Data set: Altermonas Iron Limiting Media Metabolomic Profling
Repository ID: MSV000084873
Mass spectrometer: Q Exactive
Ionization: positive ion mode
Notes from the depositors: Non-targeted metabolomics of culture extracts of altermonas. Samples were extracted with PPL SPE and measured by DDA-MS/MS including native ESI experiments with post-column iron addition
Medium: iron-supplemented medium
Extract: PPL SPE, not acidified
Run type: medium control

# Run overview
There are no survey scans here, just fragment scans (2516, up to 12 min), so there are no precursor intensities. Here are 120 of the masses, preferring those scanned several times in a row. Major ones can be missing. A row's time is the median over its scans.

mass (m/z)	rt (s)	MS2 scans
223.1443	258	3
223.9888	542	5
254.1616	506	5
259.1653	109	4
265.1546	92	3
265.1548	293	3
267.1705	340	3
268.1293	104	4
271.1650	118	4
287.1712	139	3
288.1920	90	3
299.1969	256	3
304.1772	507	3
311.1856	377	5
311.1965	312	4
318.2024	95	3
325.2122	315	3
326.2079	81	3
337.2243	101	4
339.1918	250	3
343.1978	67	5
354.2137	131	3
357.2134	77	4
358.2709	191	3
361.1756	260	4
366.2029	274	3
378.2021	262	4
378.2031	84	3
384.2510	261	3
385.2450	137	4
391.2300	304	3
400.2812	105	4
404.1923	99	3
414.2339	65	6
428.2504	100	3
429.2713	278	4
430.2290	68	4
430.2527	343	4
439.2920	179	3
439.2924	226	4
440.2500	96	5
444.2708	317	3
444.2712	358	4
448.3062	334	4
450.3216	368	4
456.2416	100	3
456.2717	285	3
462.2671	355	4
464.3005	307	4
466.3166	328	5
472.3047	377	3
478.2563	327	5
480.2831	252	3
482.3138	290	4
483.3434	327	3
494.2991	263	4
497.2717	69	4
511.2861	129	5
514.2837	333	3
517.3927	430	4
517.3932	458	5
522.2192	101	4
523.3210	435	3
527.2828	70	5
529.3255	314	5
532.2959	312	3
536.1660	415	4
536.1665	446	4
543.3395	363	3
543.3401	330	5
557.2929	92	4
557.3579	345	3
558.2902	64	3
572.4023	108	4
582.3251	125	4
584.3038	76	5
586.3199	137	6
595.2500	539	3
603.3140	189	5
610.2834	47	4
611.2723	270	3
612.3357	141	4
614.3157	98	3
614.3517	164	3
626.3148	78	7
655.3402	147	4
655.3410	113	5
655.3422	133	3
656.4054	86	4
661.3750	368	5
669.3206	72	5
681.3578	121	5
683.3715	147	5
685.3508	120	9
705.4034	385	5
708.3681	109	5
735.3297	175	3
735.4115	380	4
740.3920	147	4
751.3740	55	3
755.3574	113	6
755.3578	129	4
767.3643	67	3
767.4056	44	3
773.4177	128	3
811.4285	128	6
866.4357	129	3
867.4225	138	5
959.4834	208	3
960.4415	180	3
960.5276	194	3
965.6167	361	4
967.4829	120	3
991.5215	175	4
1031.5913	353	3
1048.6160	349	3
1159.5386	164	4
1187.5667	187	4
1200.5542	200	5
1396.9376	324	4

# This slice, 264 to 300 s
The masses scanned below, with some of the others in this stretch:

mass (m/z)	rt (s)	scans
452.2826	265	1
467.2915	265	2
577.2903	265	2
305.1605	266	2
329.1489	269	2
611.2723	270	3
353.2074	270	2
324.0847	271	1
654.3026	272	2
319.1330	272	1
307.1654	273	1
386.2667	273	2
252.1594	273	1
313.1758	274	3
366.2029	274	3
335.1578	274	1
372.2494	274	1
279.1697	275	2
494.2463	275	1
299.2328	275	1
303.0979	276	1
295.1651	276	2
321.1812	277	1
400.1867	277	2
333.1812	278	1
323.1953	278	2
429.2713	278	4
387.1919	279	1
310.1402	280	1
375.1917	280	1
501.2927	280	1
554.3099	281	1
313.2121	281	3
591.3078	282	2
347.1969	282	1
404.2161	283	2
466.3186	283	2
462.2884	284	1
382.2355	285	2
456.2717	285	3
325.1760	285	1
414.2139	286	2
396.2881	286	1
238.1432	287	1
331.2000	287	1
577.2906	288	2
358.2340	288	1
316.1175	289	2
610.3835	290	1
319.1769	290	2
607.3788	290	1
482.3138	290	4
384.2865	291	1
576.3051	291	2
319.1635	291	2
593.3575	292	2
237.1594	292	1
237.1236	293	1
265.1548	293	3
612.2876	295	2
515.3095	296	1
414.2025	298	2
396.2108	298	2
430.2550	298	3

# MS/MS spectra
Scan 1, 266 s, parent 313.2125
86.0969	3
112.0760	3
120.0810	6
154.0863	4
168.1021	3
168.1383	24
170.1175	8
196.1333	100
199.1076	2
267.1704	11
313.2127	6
Ion C16H29N2O4+, likely [M+H]+ of C16H28N2O4; structure open.
Peak formulas, by exact mass:
120.0810 = C8H10N+ (loss of C8H19NO4)
154.0863 = C8H12NO2+ (loss of C8H17NO2)
168.1383 = C10H18NO+ (loss of C6H11NO3)
170.1175 = C9H16NO2+ (loss of C7H13NO2)
196.1333 = C11H18NO2+ (loss of C5H11NO2)
267.1704 = C14H23N2O3+ (loss of C2H6O)
313.2127 = C16H29N2O4+ precursor

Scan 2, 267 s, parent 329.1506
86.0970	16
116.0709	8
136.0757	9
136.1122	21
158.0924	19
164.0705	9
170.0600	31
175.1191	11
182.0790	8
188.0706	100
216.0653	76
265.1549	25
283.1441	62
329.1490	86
Ion C18H21N2O4+, likely [M+H]+ of C18H20N2O4; structure open.
Peak formulas, by exact mass:
86.0970 = C5H12N+
116.0709 = C5H10NO2+
136.0757 = C8H10NO+ (loss of C10H11NO3)
136.1122 = C9H14N+ (loss of C9H7NO4)
164.0705 = C9H10NO2+ (loss of C9H11NO2)
170.0600 = C11H8NO+ (loss of C7H13NO3)
188.0706 = C11H10NO2+ (loss of C7H11NO2)
216.0653 = C12H10NO3+ (loss of C6H11NO)
283.1441 = C17H19N2O2+ (loss of CH2O2)
329.1490 = C18H21N2O4+ precursor

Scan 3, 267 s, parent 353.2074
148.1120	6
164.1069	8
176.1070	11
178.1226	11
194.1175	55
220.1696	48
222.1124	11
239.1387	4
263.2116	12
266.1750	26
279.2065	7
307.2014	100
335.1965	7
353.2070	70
Ion C18H29N2O5+, likely [M+H]+ of C18H28N2O5; structure open.
Peak formulas, by exact mass:
148.1120 = C10H14N+
164.1069 = C10H14NO+ (loss of C8H15NO4)
176.1070 = C11H14NO+ (loss of C7H15NO4)
178.1226 = C11H16NO+ (loss of C7H13NO4)
194.1175 = C11H16NO2+ (loss of C7H13NO3)
220.1696 = C14H22NO+ (loss of C4H7NO4)
222.1124 = C12H16NO3+ (loss of C6H13NO2)
239.1387 = C12H19N2O3+ (loss of C6H10O2)
263.2116 = C16H27N2O+ (loss of C2H2O4)
266.1750 = C15H24NO3+ (loss of C3H5NO2)
279.2065 = C16H27N2O2+ (loss of C2H2O3)
307.2014 = C17H27N2O3+ (loss of CH2O2)
335.1965 = C18H27N2O4+ (loss of H2O)
353.2070 = C18H29N2O5+ precursor

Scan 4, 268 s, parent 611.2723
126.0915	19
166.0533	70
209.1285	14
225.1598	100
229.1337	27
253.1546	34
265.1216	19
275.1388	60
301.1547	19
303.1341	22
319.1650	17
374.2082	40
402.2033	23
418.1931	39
Low-mass fragments fit 126.0915 C7H12NO+. No confident formula. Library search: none.

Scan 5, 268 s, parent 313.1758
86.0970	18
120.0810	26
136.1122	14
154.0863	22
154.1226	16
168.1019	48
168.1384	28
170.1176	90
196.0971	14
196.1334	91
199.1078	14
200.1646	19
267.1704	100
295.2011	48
Ion formula probably C15H25N2O5+.
Peak formulas, by exact mass:
86.0970 = C5H12N+
120.0810 = C8H10N+ (loss of C7H15NO5)
136.1122 = C9H14N+ (loss of C6H11NO5)
154.0863 = C8H12NO2+ (loss of C7H13NO3)
154.1226 = C9H16NO+ (loss of C6H9NO4)
168.1019 = C9H14NO2+ (loss of C6H11NO3)
168.1384 = C10H18NO+ (loss of C5H7NO4)
170.1176 = C9H16NO2+ (loss of C6H9NO3)
196.0971 = C10H14NO3+ (loss of C5H11NO2)
196.1334 = C11H18NO2+ (loss of C4H7NO3)
199.1078 = C9H15N2O3+ (loss of C6H10O2)
200.1646 = C11H22NO2+ (loss of C4H3NO3)
267.1704 = C14H23N2O3+ (loss of CH2O2)

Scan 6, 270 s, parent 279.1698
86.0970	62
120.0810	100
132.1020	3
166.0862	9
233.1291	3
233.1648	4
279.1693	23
Composition C15H23N2O3+; not identified further.
Peak formulas, by exact mass:
86.0970 = C5H12N+ (loss of C10H11NO3)
120.0810 = C8H10N+ (loss of C7H13NO3)
166.0862 = C9H12NO2+ (loss of C6H11NO)
233.1648 = C14H21N2O+ (loss of CH2O2)
279.1693 = C15H23N2O3+ precursor

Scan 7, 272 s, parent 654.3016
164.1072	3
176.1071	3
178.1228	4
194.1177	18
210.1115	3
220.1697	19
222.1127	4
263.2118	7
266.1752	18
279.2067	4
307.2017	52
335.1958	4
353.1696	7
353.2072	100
Tentative formulas, best first: C34H44N3O10+ 0.09. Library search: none.

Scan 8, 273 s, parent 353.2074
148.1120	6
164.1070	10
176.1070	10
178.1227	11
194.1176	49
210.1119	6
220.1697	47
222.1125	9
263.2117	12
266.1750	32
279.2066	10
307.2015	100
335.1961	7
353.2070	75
Composition C18H29N2O5+; not identified further.
Peak formulas, by exact mass:
148.1120 = C10H14N+
164.1070 = C10H14NO+ (loss of C8H15NO4)
176.1070 = C11H14NO+ (loss of C7H15NO4)
178.1227 = C11H16NO+ (loss of C7H13NO4)
194.1176 = C11H16NO2+ (loss of C7H13NO3)
210.1119 = C11H16NO3+ (loss of C7H13NO2)
220.1697 = C14H22NO+ (loss of C4H7NO4)
222.1125 = C12H16NO3+ (loss of C6H13NO2)
263.2117 = C16H27N2O+ (loss of C2H2O4)
266.1750 = C15H24NO3+ (loss of C3H5NO2)
279.2066 = C16H27N2O2+ (loss of C2H2O3)
307.2015 = C17H27N2O3+ (loss of CH2O2)
335.1961 = C18H27N2O4+ (loss of H2O)
353.2070 = C18H29N2O5+ precursor

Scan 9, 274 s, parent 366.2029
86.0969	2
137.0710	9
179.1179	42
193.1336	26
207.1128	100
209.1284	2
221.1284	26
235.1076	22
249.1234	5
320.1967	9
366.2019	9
Ion formula probably C18H28N3O5+.
Peak formulas, by exact mass:
137.0710 = C7H9N2O+
179.1179 = C10H15N2O+ (loss of C8H13NO4)
193.1336 = C11H17N2O+ (loss of C7H11NO4)
207.1128 = C11H15N2O2+ (loss of C7H13NO3)
221.1284 = C12H17N2O2+ (loss of C6H11NO3)
235.1076 = C12H15N2O3+ (loss of C6H13NO2)
249.1234 = C13H17N2O3+ (loss of C5H11NO2)
320.1967 = C17H26N3O3+ (loss of CH2O2)
366.2019 = C18H28N3O5+ precursor

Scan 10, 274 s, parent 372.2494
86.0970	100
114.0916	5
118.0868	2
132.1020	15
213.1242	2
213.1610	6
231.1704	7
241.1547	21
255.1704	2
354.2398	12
Ion formula probably C18H34N3O5+. This ion alone may not settle the call.
Peak formulas, by exact mass:
86.0970 = C5H12N+
114.0916 = C6H12NO+
132.1020 = C6H14NO2+
231.1704 = C11H23N2O3+ (loss of C7H11NO2)
241.1547 = C12H21N2O3+ (loss of C6H13NO2)
354.2398 = C18H32N3O4+ (loss of H2O)

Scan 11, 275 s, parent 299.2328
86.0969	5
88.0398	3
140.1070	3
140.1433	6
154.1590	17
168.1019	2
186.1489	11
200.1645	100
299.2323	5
Ion formula probably C16H31N2O3+.
Peak formulas, by exact mass:
86.0969 = C5H12N+
140.1433 = C9H18N+ (loss of C7H13NO3)
154.1590 = C10H20N+ (loss of C6H11NO3)
186.1489 = C10H20NO2+ (loss of C6H11NO)
200.1645 = C11H22NO2+ (loss of C5H9NO)
299.2323 = C16H31N2O3+ precursor

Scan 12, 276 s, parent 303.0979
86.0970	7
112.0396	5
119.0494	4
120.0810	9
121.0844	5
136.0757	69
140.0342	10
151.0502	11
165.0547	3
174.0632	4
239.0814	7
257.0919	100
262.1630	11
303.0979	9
Ion C15H15N2O5+, likely [M+H]+ of C15H14N2O5; structure open. Class: Carboxylic acids and derivatives.
Peak formulas, by exact mass:
112.0396 = C5H6NO2+ (loss of C10H9NO3)
120.0810 = C8H10N+ (loss of C7H5NO5)
136.0757 = C8H10NO+ (loss of C7H5NO4)
140.0342 = C6H6NO3+ (loss of C9H9NO2)
151.0502 = C7H7N2O2+ (loss of C8H8O3)
239.0814 = C14H11N2O2+ (loss of CH2O2 + H2O)
257.0919 = C14H13N2O3+ (loss of CH2O2)
303.0979 = C15H15N2O5+ precursor
Structure candidates for C15H14N2O5 [M+H]+, most likely first:
O=C(NC(Cc1ccc(O)cc1)C(=O)O)c1ncccc1O (0.34)
O=C(NC(Cc1ccc(O)cc1)C(=O)O)c1cccnc1O (in silico) (0.07)
other (0.59)

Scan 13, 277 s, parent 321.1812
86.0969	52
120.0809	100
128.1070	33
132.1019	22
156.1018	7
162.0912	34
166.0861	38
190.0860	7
Level 3: related to the [M+H]+ ion of Phe-C6:0, CCCCCC(=O)NC(Cc1ccccc1)C(=O)O, with +C2H3NO (+57.0215 Da). That gives C17H24N2O4 ([M+H]+). The link is tentative.
Peak formulas, by exact mass:
86.0969 = C5H12N+
120.0809 = C8H10N+
128.1070 = C7H14NO+ (loss of C10H11NO3)
132.1019 = C6H14NO2+ (loss of C11H11NO2)
156.1018 = C8H14NO2+ (loss of C9H11NO2)
162.0912 = C10H12NO+ (loss of C7H13NO3)
166.0861 = C9H12NO2+ (loss of C8H13NO2)
190.0860 = C11H12NO2+ (loss of C6H13NO2)

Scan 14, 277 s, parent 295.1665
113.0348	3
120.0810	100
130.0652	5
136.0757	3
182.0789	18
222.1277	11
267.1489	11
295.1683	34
Ion formula probably C15H23N2O4+. This ion alone may not settle the call.
Peak formulas, by exact mass:
120.0810 = C8H10N+ (loss of C7H13NO4)
130.0652 = C9H8N+ (loss of C6H15NO4)
295.1683 = C15H23N2O4+ precursor

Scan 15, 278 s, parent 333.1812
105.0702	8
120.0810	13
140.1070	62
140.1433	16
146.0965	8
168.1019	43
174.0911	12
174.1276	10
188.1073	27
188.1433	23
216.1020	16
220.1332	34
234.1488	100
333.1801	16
Ion C18H25N2O4+, likely [M+H]+ of C18H24N2O4; structure open.
Peak formulas, by exact mass:
105.0702 = C8H9+
120.0810 = C8H10N+
140.1070 = C8H14NO+ (loss of C10H11NO3)
140.1433 = C9H18N+ (loss of C9H7NO4)
146.0965 = C10H12N+ (loss of C8H13NO4)
168.1019 = C9H14NO2+ (loss of C9H11NO2)
174.0911 = C11H12NO+ (loss of C7H13NO3)
174.1276 = C12H16N+ (loss of C6H9NO4)
188.1073 = C12H14NO+ (loss of C6H11NO3)
188.1433 = C13H18N+ (loss of C5H7NO4)
216.1020 = C13H14NO2+ (loss of C5H11NO2)
220.1332 = C13H18NO2+ (loss of C5H7NO2)
234.1488 = C14H20NO2+ (loss of C4H5NO2)
333.1801 = C18H25N2O4+ precursor

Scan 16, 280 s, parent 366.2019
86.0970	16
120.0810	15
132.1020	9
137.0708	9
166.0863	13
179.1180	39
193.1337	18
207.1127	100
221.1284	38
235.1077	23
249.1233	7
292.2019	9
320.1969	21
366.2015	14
Ion formula probably C18H28N3O5+.
Peak formulas, by exact mass:
86.0970 = C5H12N+
120.0810 = C8H10N+
132.1020 = C6H14NO2+
137.0708 = C7H9N2O+
166.0863 = C9H12NO2+
179.1180 = C10H15N2O+ (loss of C8H13NO4)
193.1337 = C11H17N2O+ (loss of C7H11NO4)
207.1127 = C11H15N2O2+ (loss of C7H13NO3)
221.1284 = C12H17N2O2+ (loss of C6H11NO3)
235.1077 = C12H15N2O3+ (loss of C6H13NO2)
249.1233 = C13H17N2O3+ (loss of C5H11NO2)
292.2019 = C16H26N3O2+ (loss of C2H2O3)
320.1969 = C17H26N3O3+ (loss of CH2O2)
366.2015 = C18H28N3O5+ precursor

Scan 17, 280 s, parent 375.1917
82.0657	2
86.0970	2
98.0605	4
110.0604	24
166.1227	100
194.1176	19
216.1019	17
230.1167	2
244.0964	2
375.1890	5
Ion C20H27N2O5+, likely [M+H]+ of C20H26N2O5; structure open.
Peak formulas, by exact mass:
98.0605 = C5H8NO+
110.0604 = C6H8NO+
166.1227 = C10H16NO+
194.1176 = C11H16NO2+ (loss of C9H11NO3)
216.1019 = C13H14NO2+ (loss of C7H13NO3)
375.1890 = C20H27N2O5+ precursor

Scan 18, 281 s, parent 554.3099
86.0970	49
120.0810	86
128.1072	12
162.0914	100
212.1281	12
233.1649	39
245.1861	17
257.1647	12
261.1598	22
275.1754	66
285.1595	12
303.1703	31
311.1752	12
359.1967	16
Ion C27H44N3O9+, likely [M+H]+ of C27H43N3O9; structure open.
Peak formulas, by exact mass:
86.0970 = C5H12N+
120.0810 = C8H10N+
128.1072 = C7H14NO+
162.0914 = C10H12NO+
212.1281 = C11H18NO3+
233.1649 = C14H21N2O+
245.1861 = C12H25N2O3+
257.1647 = C16H21N2O+
261.1598 = C15H21N2O2+
275.1754 = C16H23N2O2+
285.1595 = C17H21N2O2+
303.1703 = C17H23N2O3+
359.1967 = C20H27N2O4+ (loss of C7H17NO5)

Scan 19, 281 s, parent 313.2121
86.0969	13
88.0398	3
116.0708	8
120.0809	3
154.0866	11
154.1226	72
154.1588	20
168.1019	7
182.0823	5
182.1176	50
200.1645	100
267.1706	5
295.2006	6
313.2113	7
Ion C16H29N2O4+, likely [M+H]+ of C16H28N2O4; structure open.
Peak formulas, by exact mass:
86.0969 = C5H12N+
116.0708 = C5H10NO2+ (loss of C11H19NO2)
154.0866 = C8H12NO2+ (loss of C8H17NO2)
154.1226 = C9H16NO+ (loss of C7H13NO3)
154.1588 = C10H20N+ (loss of C6H9NO4)
168.1019 = C9H14NO2+ (loss of C7H15NO2)
182.1176 = C10H16NO2+ (loss of C6H13NO2)
200.1645 = C11H22NO2+ (loss of C5H7NO2)
267.1706 = C14H23N2O3+ (loss of C2H6O)
295.2006 = C16H27N2O3+ (loss of H2O)
313.2113 = C16H29N2O4+ precursor

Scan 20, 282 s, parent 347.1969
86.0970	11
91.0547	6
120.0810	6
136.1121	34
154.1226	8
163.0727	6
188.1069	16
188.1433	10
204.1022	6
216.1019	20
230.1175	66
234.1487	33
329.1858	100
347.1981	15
Ion C19H27N2O4+, likely [M+H]+ of C19H26N2O4; structure open.
Peak formulas, by exact mass:
86.0970 = C5H12N+
91.0547 = C7H7+
120.0810 = C8H10N+
136.1121 = C9H14N+
154.1226 = C9H16NO+ (loss of C10H11NO3)
188.1069 = C12H14NO+ (loss of C7H13NO3)
188.1433 = C13H18N+ (loss of C6H9NO4)
204.1022 = C12H14NO2+ (loss of C7H13NO2)
216.1019 = C13H14NO2+ (loss of C6H13NO2)
230.1175 = C14H16NO2+ (loss of C5H11NO2)
234.1487 = C14H20NO2+ (loss of C5H7NO2)
329.1858 = C19H25N2O3+ (loss of H2O)
347.1981 = C19H27N2O4+ precursor

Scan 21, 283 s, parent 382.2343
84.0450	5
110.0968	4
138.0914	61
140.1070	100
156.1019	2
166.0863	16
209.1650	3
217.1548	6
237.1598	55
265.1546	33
The ion is best explained as C19H32N3O5+.
Peak formulas, by exact mass:
84.0450 = C4H6NO+
110.0968 = C7H12N+
138.0914 = C8H12NO+
140.1070 = C8H14NO+
166.0863 = C9H12NO2+
217.1548 = C10H21N2O3+ (loss of C9H11NO2)
237.1598 = C13H21N2O2+ (loss of C6H11NO3)
265.1546 = C14H21N2O3+ (loss of C5H11NO2)

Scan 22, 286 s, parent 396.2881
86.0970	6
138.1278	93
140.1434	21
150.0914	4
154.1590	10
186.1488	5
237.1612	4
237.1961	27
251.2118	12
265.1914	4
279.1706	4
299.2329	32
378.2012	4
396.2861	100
Ion formula probably C21H38N3O4+.
Peak formulas, by exact mass:
86.0970 = C5H12N+
138.1278 = C9H16N+
140.1434 = C9H18N+
150.0914 = C9H12NO+
154.1590 = C10H20N+
186.1488 = C10H20NO2+
237.1961 = C14H25N2O+ (loss of C7H13NO3)
251.2118 = C15H27N2O+ (loss of C6H11NO3)
279.1706 = C15H23N2O3+ (loss of C6H15NO)
299.2329 = C16H31N2O3+ (loss of C5H7NO)
396.2861 = C21H38N3O4+ precursor

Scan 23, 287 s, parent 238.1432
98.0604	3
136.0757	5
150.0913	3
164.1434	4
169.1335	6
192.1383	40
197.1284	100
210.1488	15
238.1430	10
Ion formula probably C13H20NO3+. This ion alone may not settle the call. Much of the strong signal is not assigned to this ion.

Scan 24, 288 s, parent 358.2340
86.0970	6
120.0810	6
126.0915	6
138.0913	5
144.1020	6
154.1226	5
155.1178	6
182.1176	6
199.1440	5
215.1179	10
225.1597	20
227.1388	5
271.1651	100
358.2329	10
Ion formula probably C17H32N3O5+.
Peak formulas, by exact mass:
86.0970 = C5H12N+
120.0810 = C8H10N+
126.0915 = C7H12NO+
138.0913 = C8H12NO+
144.1020 = C7H14NO2+
154.1226 = C9H16NO+
155.1178 = C8H15N2O+
182.1176 = C10H16NO2+ (loss of C7H16N2O3)
199.1440 = C10H19N2O2+ (loss of C7H13NO3)
225.1597 = C12H21N2O2+ (loss of C5H11NO3)
227.1388 = C11H19N2O3+ (loss of C6H13NO2)
271.1651 = C13H23N2O4+ (loss of C4H9NO)
358.2329 = C17H32N3O5+ precursor

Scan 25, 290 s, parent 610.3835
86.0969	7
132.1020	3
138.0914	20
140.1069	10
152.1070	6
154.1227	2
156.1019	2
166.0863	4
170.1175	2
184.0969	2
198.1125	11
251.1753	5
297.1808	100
Low-mass fragments fit 152.1070 C9H14NO+, 140.1069 C8H14NO+, 138.0914 C8H12NO+, 86.0969 C5H12N+. No confident formula. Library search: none.

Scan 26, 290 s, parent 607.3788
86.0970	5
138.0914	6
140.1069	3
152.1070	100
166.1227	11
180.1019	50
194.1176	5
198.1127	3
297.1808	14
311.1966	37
Low-mass fragments fit 166.1227 C10H16NO+, 152.1070 C9H14NO+, 138.0914 C8H12NO+, 86.0970 C5H12N+. Tentative formulas, best first: C29H55N2O11+ 0.09. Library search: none.

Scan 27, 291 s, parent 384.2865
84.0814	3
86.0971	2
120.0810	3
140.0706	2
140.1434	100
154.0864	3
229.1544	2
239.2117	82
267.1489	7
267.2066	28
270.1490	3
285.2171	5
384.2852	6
Low-mass fragments fit 140.1434 C9H18N+. Tentative formulas, best first: C20H38N3O4+ 0.30. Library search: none.

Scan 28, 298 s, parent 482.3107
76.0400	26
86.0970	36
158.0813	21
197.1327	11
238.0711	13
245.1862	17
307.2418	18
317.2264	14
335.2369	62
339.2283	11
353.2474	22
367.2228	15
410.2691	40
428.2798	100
Ion formula probably C26H44NO7+.
Peak formulas, by exact mass:
76.0400 = C2H6NO2+
86.0970 = C5H12N+
158.0813 = C7H12NO3+
197.1327 = C15H17+
238.0711 = C11H12NO5+
307.2418 = C23H31+
317.2264 = C24H29+
335.2369 = C24H31O+
353.2474 = C24H33O2+
410.2691 = C26H36NO3+
428.2798 = C26H38NO4+ (loss of 3 H2O)

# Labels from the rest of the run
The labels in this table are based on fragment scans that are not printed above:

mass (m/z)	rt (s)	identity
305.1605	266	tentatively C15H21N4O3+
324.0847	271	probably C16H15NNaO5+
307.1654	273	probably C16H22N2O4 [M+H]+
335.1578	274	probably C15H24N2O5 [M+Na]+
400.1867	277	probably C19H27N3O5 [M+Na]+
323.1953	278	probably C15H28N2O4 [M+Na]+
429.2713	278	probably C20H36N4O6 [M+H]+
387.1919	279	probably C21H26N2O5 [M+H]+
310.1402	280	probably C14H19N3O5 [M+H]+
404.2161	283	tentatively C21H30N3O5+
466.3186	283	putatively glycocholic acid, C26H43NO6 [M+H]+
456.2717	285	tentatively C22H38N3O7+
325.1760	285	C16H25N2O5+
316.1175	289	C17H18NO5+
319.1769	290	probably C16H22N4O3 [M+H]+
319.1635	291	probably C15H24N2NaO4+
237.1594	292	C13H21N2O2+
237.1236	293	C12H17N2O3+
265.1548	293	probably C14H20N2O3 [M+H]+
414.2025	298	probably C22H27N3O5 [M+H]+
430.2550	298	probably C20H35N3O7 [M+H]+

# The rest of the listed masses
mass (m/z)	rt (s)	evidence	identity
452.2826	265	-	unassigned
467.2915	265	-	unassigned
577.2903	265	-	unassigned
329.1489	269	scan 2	probably C18H20N2O4 [M+H]+
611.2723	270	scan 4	unassigned
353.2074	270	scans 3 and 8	probably C18H28N2O5 [M+H]+
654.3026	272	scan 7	unassigned
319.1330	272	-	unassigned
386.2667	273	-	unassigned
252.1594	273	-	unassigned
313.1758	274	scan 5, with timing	probably [M+H]+ of the molecule that gives 335.1578 (C15H24N2O5)
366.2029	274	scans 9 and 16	tentatively C18H28N3O5+
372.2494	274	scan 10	tentatively C18H34N3O5+
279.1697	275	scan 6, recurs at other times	C15H23N2O3+ (perhaps background, or a peak's tail)
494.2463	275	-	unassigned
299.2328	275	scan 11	tentatively C16H31N2O3+
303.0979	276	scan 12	probably C15H14N2O5 [M+H]+
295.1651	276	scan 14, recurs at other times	tentatively C15H23N2O4+ (perhaps background, or a peak's tail)
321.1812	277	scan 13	probably C17H24N2O4 [M+H]+
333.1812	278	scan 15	probably C18H24N2O4 [M+H]+
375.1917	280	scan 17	probably C20H26N2O5 [M+H]+
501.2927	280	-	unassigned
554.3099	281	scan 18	probably C27H43N3O9 [M+H]+
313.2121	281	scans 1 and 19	probably C16H28N2O4 [M+H]+
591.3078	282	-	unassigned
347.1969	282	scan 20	probably C19H26N2O4 [M+H]+
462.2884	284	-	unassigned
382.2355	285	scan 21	C19H32N3O5+
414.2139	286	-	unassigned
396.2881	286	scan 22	tentatively C21H38N3O4+
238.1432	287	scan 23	tentatively C13H20NO3+ (the spectrum may be mixed)
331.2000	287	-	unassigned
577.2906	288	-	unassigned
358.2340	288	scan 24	tentatively C17H32N3O5+
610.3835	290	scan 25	unassigned
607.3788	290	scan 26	unassigned
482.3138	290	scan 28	tentatively C26H44NO7+
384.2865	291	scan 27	unassigned
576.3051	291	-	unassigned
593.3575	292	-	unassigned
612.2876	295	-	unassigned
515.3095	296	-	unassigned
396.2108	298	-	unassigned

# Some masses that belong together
- At 274 s, 2 masses probably come from one molecule, C15H24N2O5: 335.1578 [M+Na]+ and 313.1758 [M+H]+.